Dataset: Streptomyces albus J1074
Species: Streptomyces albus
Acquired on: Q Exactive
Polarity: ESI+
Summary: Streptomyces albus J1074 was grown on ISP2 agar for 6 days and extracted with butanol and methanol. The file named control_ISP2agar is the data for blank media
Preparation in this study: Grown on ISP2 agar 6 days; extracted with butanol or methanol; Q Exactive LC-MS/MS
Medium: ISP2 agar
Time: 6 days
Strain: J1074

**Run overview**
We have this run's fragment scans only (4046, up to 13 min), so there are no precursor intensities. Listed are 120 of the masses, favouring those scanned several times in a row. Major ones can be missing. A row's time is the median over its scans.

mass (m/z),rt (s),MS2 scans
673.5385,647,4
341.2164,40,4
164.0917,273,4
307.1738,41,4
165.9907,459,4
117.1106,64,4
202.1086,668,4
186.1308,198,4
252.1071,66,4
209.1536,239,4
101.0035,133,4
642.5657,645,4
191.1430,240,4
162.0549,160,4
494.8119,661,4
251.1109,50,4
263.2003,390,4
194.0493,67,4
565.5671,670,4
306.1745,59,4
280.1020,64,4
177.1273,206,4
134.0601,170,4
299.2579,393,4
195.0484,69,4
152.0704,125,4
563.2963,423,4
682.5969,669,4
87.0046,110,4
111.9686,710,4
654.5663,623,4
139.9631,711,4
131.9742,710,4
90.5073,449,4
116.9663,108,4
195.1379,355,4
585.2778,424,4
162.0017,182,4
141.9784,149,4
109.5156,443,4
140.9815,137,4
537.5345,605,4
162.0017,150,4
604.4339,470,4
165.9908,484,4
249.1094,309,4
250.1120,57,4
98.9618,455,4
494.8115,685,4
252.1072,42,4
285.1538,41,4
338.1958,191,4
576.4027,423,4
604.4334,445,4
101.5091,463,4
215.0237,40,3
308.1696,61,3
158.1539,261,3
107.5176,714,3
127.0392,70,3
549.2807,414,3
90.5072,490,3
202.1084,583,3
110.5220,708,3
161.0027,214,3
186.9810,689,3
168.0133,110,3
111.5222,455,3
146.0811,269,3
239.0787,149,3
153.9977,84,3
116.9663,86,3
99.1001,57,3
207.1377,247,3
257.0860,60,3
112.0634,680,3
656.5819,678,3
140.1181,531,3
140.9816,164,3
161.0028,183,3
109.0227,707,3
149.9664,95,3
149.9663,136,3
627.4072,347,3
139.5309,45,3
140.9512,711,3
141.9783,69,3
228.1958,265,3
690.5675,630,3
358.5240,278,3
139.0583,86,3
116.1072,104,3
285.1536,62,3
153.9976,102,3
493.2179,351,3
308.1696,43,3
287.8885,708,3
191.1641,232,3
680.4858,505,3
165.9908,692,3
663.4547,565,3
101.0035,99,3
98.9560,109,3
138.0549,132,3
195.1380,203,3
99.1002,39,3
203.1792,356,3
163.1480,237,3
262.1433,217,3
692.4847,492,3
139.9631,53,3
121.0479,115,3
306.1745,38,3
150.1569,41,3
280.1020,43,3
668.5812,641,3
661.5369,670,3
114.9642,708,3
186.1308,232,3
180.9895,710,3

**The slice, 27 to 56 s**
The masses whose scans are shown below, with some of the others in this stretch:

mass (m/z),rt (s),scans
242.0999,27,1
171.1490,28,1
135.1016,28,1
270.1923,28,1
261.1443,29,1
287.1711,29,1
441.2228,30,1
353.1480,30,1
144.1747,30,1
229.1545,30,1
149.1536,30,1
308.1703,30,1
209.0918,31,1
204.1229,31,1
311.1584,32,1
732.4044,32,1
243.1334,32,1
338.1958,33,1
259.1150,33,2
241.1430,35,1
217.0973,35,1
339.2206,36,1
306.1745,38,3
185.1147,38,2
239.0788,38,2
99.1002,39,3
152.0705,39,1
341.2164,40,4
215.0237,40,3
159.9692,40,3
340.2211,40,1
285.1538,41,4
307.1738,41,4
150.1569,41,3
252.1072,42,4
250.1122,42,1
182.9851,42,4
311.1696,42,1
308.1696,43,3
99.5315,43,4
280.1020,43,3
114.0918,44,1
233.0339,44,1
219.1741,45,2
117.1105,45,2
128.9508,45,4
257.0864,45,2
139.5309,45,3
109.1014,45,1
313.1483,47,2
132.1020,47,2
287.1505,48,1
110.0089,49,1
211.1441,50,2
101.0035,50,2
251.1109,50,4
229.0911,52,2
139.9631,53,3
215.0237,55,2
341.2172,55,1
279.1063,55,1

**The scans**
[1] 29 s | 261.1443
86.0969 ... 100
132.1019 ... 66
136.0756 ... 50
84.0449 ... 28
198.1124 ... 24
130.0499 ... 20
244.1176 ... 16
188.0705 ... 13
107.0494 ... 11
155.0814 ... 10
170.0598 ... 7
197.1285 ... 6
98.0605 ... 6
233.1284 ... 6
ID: Tentatively gamma-Glutamylleucine, CC(C)CC(NC(=O)CCC(N)C(=O)O)C(=O)O or a related isomer (C11H20N2O5, [M+H]+). Likely class: Carboxylic acids and derivatives.
Annotated peaks: 84.0449 C4H6NO+; 86.0969 C5H12N+; 98.0605 C5H8NO+; 107.0494 C7H7O+; 130.0499 C5H8NO3+; 132.1019 C6H14NO2+; 136.0756 C8H10NO+; 155.0814 C7H11N2O2+; 197.1285 C10H17N2O2+ loss of CH2O2 + H2O; 198.1124 C10H16NO3+ loss of CH5NO2; 244.1176 C11H18NO5+ loss of NH3

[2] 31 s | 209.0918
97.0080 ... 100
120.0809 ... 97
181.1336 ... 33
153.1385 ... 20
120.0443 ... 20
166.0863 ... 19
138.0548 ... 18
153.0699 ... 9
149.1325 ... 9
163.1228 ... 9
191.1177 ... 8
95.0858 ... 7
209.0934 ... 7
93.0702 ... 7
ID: Ion formula probably C10H13N2O3+.

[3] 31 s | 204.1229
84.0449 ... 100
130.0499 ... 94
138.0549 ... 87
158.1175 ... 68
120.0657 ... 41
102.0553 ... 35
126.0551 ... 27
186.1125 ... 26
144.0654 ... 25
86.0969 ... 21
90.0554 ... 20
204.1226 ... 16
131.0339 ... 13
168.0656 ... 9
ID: Composition C9H18NO4+; not identified further. Likely class: Carboxylic acids and derivatives.
Annotated peaks: 84.0449 C4H6NO+; 86.0969 C5H12N+; 90.0554 C3H8NO2+; 102.0553 C4H8NO2+; 120.0657 C4H10NO3+ loss of C5H8O; 126.0551 C6H8NO2+; 130.0499 C5H8NO3+ loss of C4H10O; 131.0339 C5H7O4+ loss of C4H11N; 138.0549 C7H8NO2+; 144.0654 C6H10NO3+ loss of C3H8O; 158.1175 C8H16NO2+ loss of CH2O2; 186.1125 C9H16NO3+ loss of H2O; 204.1226 precursor

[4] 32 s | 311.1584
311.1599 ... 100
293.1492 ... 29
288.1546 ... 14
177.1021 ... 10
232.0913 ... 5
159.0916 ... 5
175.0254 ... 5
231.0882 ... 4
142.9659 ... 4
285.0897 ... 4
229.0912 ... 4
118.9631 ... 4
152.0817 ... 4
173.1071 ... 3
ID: Precursor loses H2O to 293.1492. Fragments with one fitting formula: 173.1071 C11H13N2+, 159.0916 C10H11N2+, 152.0817 C7H10N3O+.

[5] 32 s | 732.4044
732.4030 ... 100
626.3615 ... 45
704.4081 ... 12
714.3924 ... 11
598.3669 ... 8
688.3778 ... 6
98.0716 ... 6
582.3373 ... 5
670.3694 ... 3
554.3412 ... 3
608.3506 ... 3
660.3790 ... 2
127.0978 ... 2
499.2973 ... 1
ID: Formula C43H50FN7O3 ([M+H]+), rings plus double bonds: 22. No structure assigned.
Annotated peaks: 98.0716 C4H8N3+; 688.3778 C41H47FN7O2+ loss of C2H4O; 704.4081 C42H51FN7O2+ loss of CO; 714.3924 C43H49FN7O2+ loss of H2O; 732.4030 precursor

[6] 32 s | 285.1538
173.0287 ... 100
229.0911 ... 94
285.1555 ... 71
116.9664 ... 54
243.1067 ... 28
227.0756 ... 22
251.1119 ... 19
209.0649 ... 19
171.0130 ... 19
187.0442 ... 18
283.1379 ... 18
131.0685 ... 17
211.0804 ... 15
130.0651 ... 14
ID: Precursor loses C3H6 to 243.1067, C4H8 to 229.0911.

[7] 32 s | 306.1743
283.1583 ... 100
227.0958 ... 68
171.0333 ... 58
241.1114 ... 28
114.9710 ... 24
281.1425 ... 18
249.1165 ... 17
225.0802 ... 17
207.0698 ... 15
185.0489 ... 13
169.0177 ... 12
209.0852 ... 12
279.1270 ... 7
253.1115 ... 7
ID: Likely metal adduct ion.

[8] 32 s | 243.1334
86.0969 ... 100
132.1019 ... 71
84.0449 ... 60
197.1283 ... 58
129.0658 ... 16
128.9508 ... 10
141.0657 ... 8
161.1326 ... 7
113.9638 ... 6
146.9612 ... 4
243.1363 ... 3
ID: Elutes with scan 1, and the two masses fit one molecule, C11H20N2O5, as [M+H]+ there and [M+H-H2O]+ here. The ion is then C11H19N2O4+.
Annotated peaks: 84.0449 C4H6NO+; 86.0969 C5H12N+; 129.0658 C5H9N2O2+; 132.1019 C6H14NO2+; 197.1283 C10H17N2O2+ loss of CH2O2; 243.1363 precursor

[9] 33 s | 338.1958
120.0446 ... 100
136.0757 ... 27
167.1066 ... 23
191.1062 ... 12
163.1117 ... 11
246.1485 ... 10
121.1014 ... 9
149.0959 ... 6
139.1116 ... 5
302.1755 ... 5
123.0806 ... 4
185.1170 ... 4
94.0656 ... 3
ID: C18H27NO5, seen as [M+H]+. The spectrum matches 9-(4-Aminophenyl)-3,7-dihydroxy-2,4,6-trimethyl-9-oxo-nonanoic acid, CC(CC(C)C(O)C(C)C(=O)O)C(O)CC(=O)c1ccc(N)cc1 (MSI level 2). (Organic oxygen compounds > Organooxygen compounds).
Annotated peaks: 94.0656 C6H8N+ (*c1ccc(N)cc1); 120.0446 C7H6NO+ (*C(=O)c1ccc(N)cc1); 121.1014 C9H13+; 123.0806 C8H11O+; 136.0757 C8H10NO+ (*CC(=O)c1ccc(N)cc1); 139.1116 C9H15O+; 149.0959 C10H13O+; 163.1117 C11H15O+; 167.1066 C10H15O2+; 185.1170 C10H17O3+; 191.1062 C12H15O2+; 246.1485 C15H20NO2+ loss of C3H8O3; 302.1755 C18H24NO3+ loss of 2 H2O

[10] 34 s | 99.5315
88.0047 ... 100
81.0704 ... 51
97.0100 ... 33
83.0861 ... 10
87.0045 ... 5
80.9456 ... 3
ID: Not annotated.

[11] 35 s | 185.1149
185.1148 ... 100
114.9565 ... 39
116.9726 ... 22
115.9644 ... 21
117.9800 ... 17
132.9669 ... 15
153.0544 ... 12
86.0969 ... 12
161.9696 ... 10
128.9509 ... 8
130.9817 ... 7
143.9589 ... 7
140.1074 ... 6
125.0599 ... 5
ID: Likely inorganic or metal-containing ion.

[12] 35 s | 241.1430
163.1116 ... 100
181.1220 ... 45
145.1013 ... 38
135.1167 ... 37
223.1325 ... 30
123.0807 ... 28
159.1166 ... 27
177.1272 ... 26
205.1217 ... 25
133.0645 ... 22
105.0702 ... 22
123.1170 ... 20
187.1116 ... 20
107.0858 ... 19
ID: Ion C13H21O4+, likely [M+H]+ of C13H20O4; structure open.
Annotated peaks: 105.0702 C8H9+; 107.0858 C8H11+; 123.0807 C8H11O+; 123.1170 C9H15+; 135.1167 C10H15+; 145.1013 C11H13+; 159.1166 C12H15+; 163.1116 C11H15O+ loss of C2H6O3; 177.1272 C12H17O+ loss of CH2O2 + H2O; 181.1220 C11H17O2+ loss of C2H4O2; 187.1116 C13H15O+ loss of 3 H2O; 223.1325 C13H19O3+ loss of H2O

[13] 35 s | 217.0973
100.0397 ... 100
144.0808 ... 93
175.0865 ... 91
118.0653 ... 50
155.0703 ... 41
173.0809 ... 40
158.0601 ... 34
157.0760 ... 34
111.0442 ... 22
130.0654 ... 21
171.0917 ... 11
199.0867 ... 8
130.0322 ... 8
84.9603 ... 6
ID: Composition C12H13N2O2+; not identified further. Likely class: Indoles and derivatives.
Annotated peaks: 100.0397 C4H6NO2+; 111.0442 C6H7O2+; 118.0653 C8H8N+ loss of C4H5NO2; 130.0654 C9H8N+ loss of C3H5NO2; 144.0808 C10H10N+ loss of C2H3NO2; 157.0760 C10H9N2+ loss of C2H4O2; 158.0601 C10H8NO+ loss of C2H5NO; 171.0917 C11H11N2+ loss of CH2O2; 175.0865 C10H11N2O+ loss of C2H2O; 199.0867 C12H11N2O+ loss of H2O

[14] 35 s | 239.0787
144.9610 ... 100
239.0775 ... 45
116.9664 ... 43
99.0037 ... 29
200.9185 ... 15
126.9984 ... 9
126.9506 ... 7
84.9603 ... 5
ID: Composition C12H12N2NaO2+; not identified further. Another ion of the same compound would help confirm this. Much of the strong signal is not assigned to this ion.

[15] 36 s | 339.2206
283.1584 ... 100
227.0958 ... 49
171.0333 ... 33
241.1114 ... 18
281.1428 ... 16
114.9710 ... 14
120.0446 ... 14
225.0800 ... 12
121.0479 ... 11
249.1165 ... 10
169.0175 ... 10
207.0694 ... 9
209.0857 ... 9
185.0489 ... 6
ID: Likely metal adduct ion.

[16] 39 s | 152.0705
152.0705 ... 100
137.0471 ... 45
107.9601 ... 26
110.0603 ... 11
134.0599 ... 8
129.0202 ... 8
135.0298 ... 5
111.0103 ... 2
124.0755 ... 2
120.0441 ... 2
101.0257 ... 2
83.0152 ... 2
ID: Tentatively 4-(Methylamino)benzoic acid, CNc1ccc(C(=O)O)cc1 or a related isomer (C8H9NO2, [M+H]+). Likely class: Benzene and substituted derivatives.
Annotated peaks: 110.0603 C6H8NO+ loss of C2H2O; 120.0441 C7H6NO+ loss of CH4O; 124.0755 C7H10NO+ loss of CO; 134.0599 C8H8NO+ loss of H2O; 137.0471 C7H7NO2+•; 152.0705 precursor
Possible structures for C8H9NO2 [M+H]+ (probability): 4-(Methylamino)benzoic acid, CNc1ccc(C(=O)O)cc1: 44%; something else: 56%

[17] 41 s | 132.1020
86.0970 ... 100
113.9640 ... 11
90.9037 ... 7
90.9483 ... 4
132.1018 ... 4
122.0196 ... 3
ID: Tentatively Leucine, CC(C)CC(N)C(=O)O or a related isomer (C6H13NO2, [M+H]+). Likely class: Carboxylic acids and derivatives.
Annotated peaks: 86.0970 C5H12N+ loss of CH2O2; 132.1018 precursor

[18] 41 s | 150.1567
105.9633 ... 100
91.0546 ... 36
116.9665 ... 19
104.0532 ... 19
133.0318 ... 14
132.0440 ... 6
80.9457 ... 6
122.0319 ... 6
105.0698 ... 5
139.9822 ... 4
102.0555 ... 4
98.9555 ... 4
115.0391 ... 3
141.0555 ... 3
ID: Not annotated.

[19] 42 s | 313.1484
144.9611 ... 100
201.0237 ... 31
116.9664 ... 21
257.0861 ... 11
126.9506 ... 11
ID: Precursor loses C4H8 to 257.0861. Ranked ion formulas (unconfirmed): C18H27Cl2+ 0.10.

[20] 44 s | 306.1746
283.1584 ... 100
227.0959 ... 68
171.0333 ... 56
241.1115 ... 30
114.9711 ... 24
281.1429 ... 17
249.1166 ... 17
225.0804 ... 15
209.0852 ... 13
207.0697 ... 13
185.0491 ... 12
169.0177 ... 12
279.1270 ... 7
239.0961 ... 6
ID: Likely metal adduct ion.

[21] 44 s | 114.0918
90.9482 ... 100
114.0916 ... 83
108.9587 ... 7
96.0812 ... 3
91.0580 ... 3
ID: Ion formula probably C6H12NO+. A better scan would help confirm this.

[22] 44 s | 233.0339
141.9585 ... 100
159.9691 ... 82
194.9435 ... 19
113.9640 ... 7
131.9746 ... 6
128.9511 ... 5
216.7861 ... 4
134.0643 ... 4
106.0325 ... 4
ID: Likely inorganic or metal-containing ion.

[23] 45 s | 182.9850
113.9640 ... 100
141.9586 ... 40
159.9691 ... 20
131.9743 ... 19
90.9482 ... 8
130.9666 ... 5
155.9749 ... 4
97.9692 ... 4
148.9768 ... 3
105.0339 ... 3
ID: Likely inorganic or metal-containing ion.

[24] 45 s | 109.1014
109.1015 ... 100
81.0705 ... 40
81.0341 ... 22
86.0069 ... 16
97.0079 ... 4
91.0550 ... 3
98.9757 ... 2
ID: Composition C8H13+; not identified further.

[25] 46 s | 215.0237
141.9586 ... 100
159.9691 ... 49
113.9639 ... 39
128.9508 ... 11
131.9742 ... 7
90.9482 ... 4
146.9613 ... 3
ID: Likely inorganic or metal-containing ion.

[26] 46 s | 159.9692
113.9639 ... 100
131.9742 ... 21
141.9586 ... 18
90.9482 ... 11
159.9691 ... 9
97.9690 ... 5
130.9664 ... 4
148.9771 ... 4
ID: Likely inorganic or metal-containing ion.

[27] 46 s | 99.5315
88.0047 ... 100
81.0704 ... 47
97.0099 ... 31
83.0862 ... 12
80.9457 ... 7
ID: Unassigned.

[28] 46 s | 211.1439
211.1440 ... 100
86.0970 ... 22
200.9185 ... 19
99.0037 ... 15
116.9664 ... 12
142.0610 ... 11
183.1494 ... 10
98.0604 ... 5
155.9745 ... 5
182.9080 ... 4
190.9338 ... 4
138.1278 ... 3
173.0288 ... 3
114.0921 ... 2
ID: Tentatively Cyclo(proline-leucine), CC(C)CC1NC(=O)C2CCCN2C1=O or a related isomer (C11H18N2O2, [M+H]+).

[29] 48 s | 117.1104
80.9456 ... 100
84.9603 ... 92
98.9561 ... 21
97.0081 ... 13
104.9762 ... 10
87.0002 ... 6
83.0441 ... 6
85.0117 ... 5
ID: Likely inorganic or metal-containing ion.

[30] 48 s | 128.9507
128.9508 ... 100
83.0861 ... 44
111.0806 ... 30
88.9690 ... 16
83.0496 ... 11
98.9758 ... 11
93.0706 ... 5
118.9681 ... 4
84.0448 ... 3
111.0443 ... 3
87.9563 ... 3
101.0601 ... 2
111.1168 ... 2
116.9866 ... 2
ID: No annotation.

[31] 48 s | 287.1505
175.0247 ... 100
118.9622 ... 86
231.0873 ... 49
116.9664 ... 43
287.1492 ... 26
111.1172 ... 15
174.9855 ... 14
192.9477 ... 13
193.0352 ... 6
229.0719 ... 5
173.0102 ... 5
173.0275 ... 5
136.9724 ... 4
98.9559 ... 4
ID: Fragments with one fitting formula: 111.1172 C8H15+. Ranked ion formulas (unconfirmed): C15H27OS2+ 0.14.

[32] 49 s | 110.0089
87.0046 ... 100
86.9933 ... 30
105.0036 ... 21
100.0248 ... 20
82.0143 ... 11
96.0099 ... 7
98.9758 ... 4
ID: Probably not a sample metabolite as such: magnesium adduct ion, MgC3H4NO2+.

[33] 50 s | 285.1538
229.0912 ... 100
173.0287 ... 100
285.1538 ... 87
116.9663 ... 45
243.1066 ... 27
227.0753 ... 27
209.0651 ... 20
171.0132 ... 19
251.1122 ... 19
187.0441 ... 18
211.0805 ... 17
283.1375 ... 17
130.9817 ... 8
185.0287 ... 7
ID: Precursor loses C3H6 to 243.1066, C4H8 to 229.0912.

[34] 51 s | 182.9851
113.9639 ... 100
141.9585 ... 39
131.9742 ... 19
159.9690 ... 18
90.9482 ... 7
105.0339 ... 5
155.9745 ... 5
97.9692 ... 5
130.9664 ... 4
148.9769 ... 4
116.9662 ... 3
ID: Likely inorganic or metal-containing ion.

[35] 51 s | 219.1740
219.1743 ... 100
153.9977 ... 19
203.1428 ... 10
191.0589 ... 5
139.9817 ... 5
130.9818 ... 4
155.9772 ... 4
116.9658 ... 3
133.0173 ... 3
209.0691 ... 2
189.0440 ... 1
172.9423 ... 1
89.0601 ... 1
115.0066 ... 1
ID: Ion formula probably C15H23O+. The call may need more than this one scan.

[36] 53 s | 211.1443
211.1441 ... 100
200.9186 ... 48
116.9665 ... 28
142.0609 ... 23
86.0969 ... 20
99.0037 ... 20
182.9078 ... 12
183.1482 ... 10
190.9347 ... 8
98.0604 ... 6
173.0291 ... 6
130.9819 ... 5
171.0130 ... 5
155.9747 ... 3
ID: Composition C11H19N2O2+; not identified further.

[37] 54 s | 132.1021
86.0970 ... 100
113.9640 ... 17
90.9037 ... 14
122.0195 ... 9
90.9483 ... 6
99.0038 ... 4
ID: Composition C6H14NO2+; not identified further. Possibly formed in the source.
Annotated peaks: 86.0970 C5H12N+ loss of CH2O2

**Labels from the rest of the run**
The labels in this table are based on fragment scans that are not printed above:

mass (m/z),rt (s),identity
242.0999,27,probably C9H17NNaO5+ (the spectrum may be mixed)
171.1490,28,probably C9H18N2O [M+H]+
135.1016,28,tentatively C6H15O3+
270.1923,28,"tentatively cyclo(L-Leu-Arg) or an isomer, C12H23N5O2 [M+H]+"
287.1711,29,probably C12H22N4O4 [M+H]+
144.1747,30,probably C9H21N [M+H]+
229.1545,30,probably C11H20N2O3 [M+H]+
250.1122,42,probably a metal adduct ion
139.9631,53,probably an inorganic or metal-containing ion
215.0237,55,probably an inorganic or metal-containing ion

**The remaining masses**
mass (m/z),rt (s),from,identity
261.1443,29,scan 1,"tentatively gamma-Glutamylleucine or an isomer, C11H20N2O5 [M+H]+"
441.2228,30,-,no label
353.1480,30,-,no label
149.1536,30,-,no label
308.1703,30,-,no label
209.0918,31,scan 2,tentatively C10H13N2O3+
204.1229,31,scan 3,C9H18NO4+
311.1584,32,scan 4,no label
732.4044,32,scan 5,probably C43H50FN7O3 [M+H]+
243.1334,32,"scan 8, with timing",probably [M+H-H2O]+ of the molecule that gives 261.1443 (tentatively gamma-Glutamylleucine or an isomer)
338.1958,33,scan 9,"putatively 9-(4-Aminophenyl)-3,7-dihydroxy-2,4,6-trimethyl-9-oxo-nonanoic acid, C18H27NO5 [M+H]+"
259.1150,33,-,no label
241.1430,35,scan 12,probably C13H20O4 [M+H]+
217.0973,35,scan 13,C12H13N2O2+
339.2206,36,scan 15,probably a metal adduct ion
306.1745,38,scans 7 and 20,probably a metal adduct ion
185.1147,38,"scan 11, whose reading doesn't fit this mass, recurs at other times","no label (perhaps background, or a peak's tail)"
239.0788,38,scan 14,probably C12H12N2NaO2+ (the spectrum may be mixed)
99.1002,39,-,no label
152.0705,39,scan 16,"tentatively 4-(Methylamino)benzoic acid or an isomer, C8H9NO2 [M+H]+"
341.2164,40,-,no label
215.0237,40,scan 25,probably an inorganic or metal-containing ion
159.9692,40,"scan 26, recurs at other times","probably an inorganic or metal-containing ion (perhaps background, or a peak's tail)"
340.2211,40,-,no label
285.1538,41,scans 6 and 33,no label
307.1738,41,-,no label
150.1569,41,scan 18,no label
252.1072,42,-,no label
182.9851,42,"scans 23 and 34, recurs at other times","probably an inorganic or metal-containing ion (perhaps background, or a peak's tail)"
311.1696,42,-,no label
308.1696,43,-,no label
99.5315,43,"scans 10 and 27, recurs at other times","no label (perhaps background, or a peak's tail)"
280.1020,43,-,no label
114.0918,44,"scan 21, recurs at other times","tentatively C6H12NO+ (perhaps background, or a peak's tail)"
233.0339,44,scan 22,probably an inorganic or metal-containing ion
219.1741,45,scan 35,tentatively C15H23O+
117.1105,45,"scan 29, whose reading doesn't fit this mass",no label
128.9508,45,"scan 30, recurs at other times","no label (perhaps background, or a peak's tail)"
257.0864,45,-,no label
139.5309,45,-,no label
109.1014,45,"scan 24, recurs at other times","probably C8H13+ (perhaps background, or a peak's tail)"
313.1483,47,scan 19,no label
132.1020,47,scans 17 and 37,"tentatively Leucine or an isomer, C6H13NO2 [M+H]+"
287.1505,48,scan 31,no label
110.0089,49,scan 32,probably a magnesium adduct ion
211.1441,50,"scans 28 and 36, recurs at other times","tentatively Cyclo(proline-leucine) or an isomer, C11H18N2O2 [M+H]+ (perhaps background, or a peak's tail)"
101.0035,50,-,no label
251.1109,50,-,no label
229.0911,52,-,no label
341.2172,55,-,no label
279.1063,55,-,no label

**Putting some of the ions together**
- At 29 s, 2 masses probably come from one molecule, tentatively gamma-Glutamylleucine or an isomer (C11H20N2O5): 261.1443 [M+H]+ and 243.1334 [M+H-H2O]+.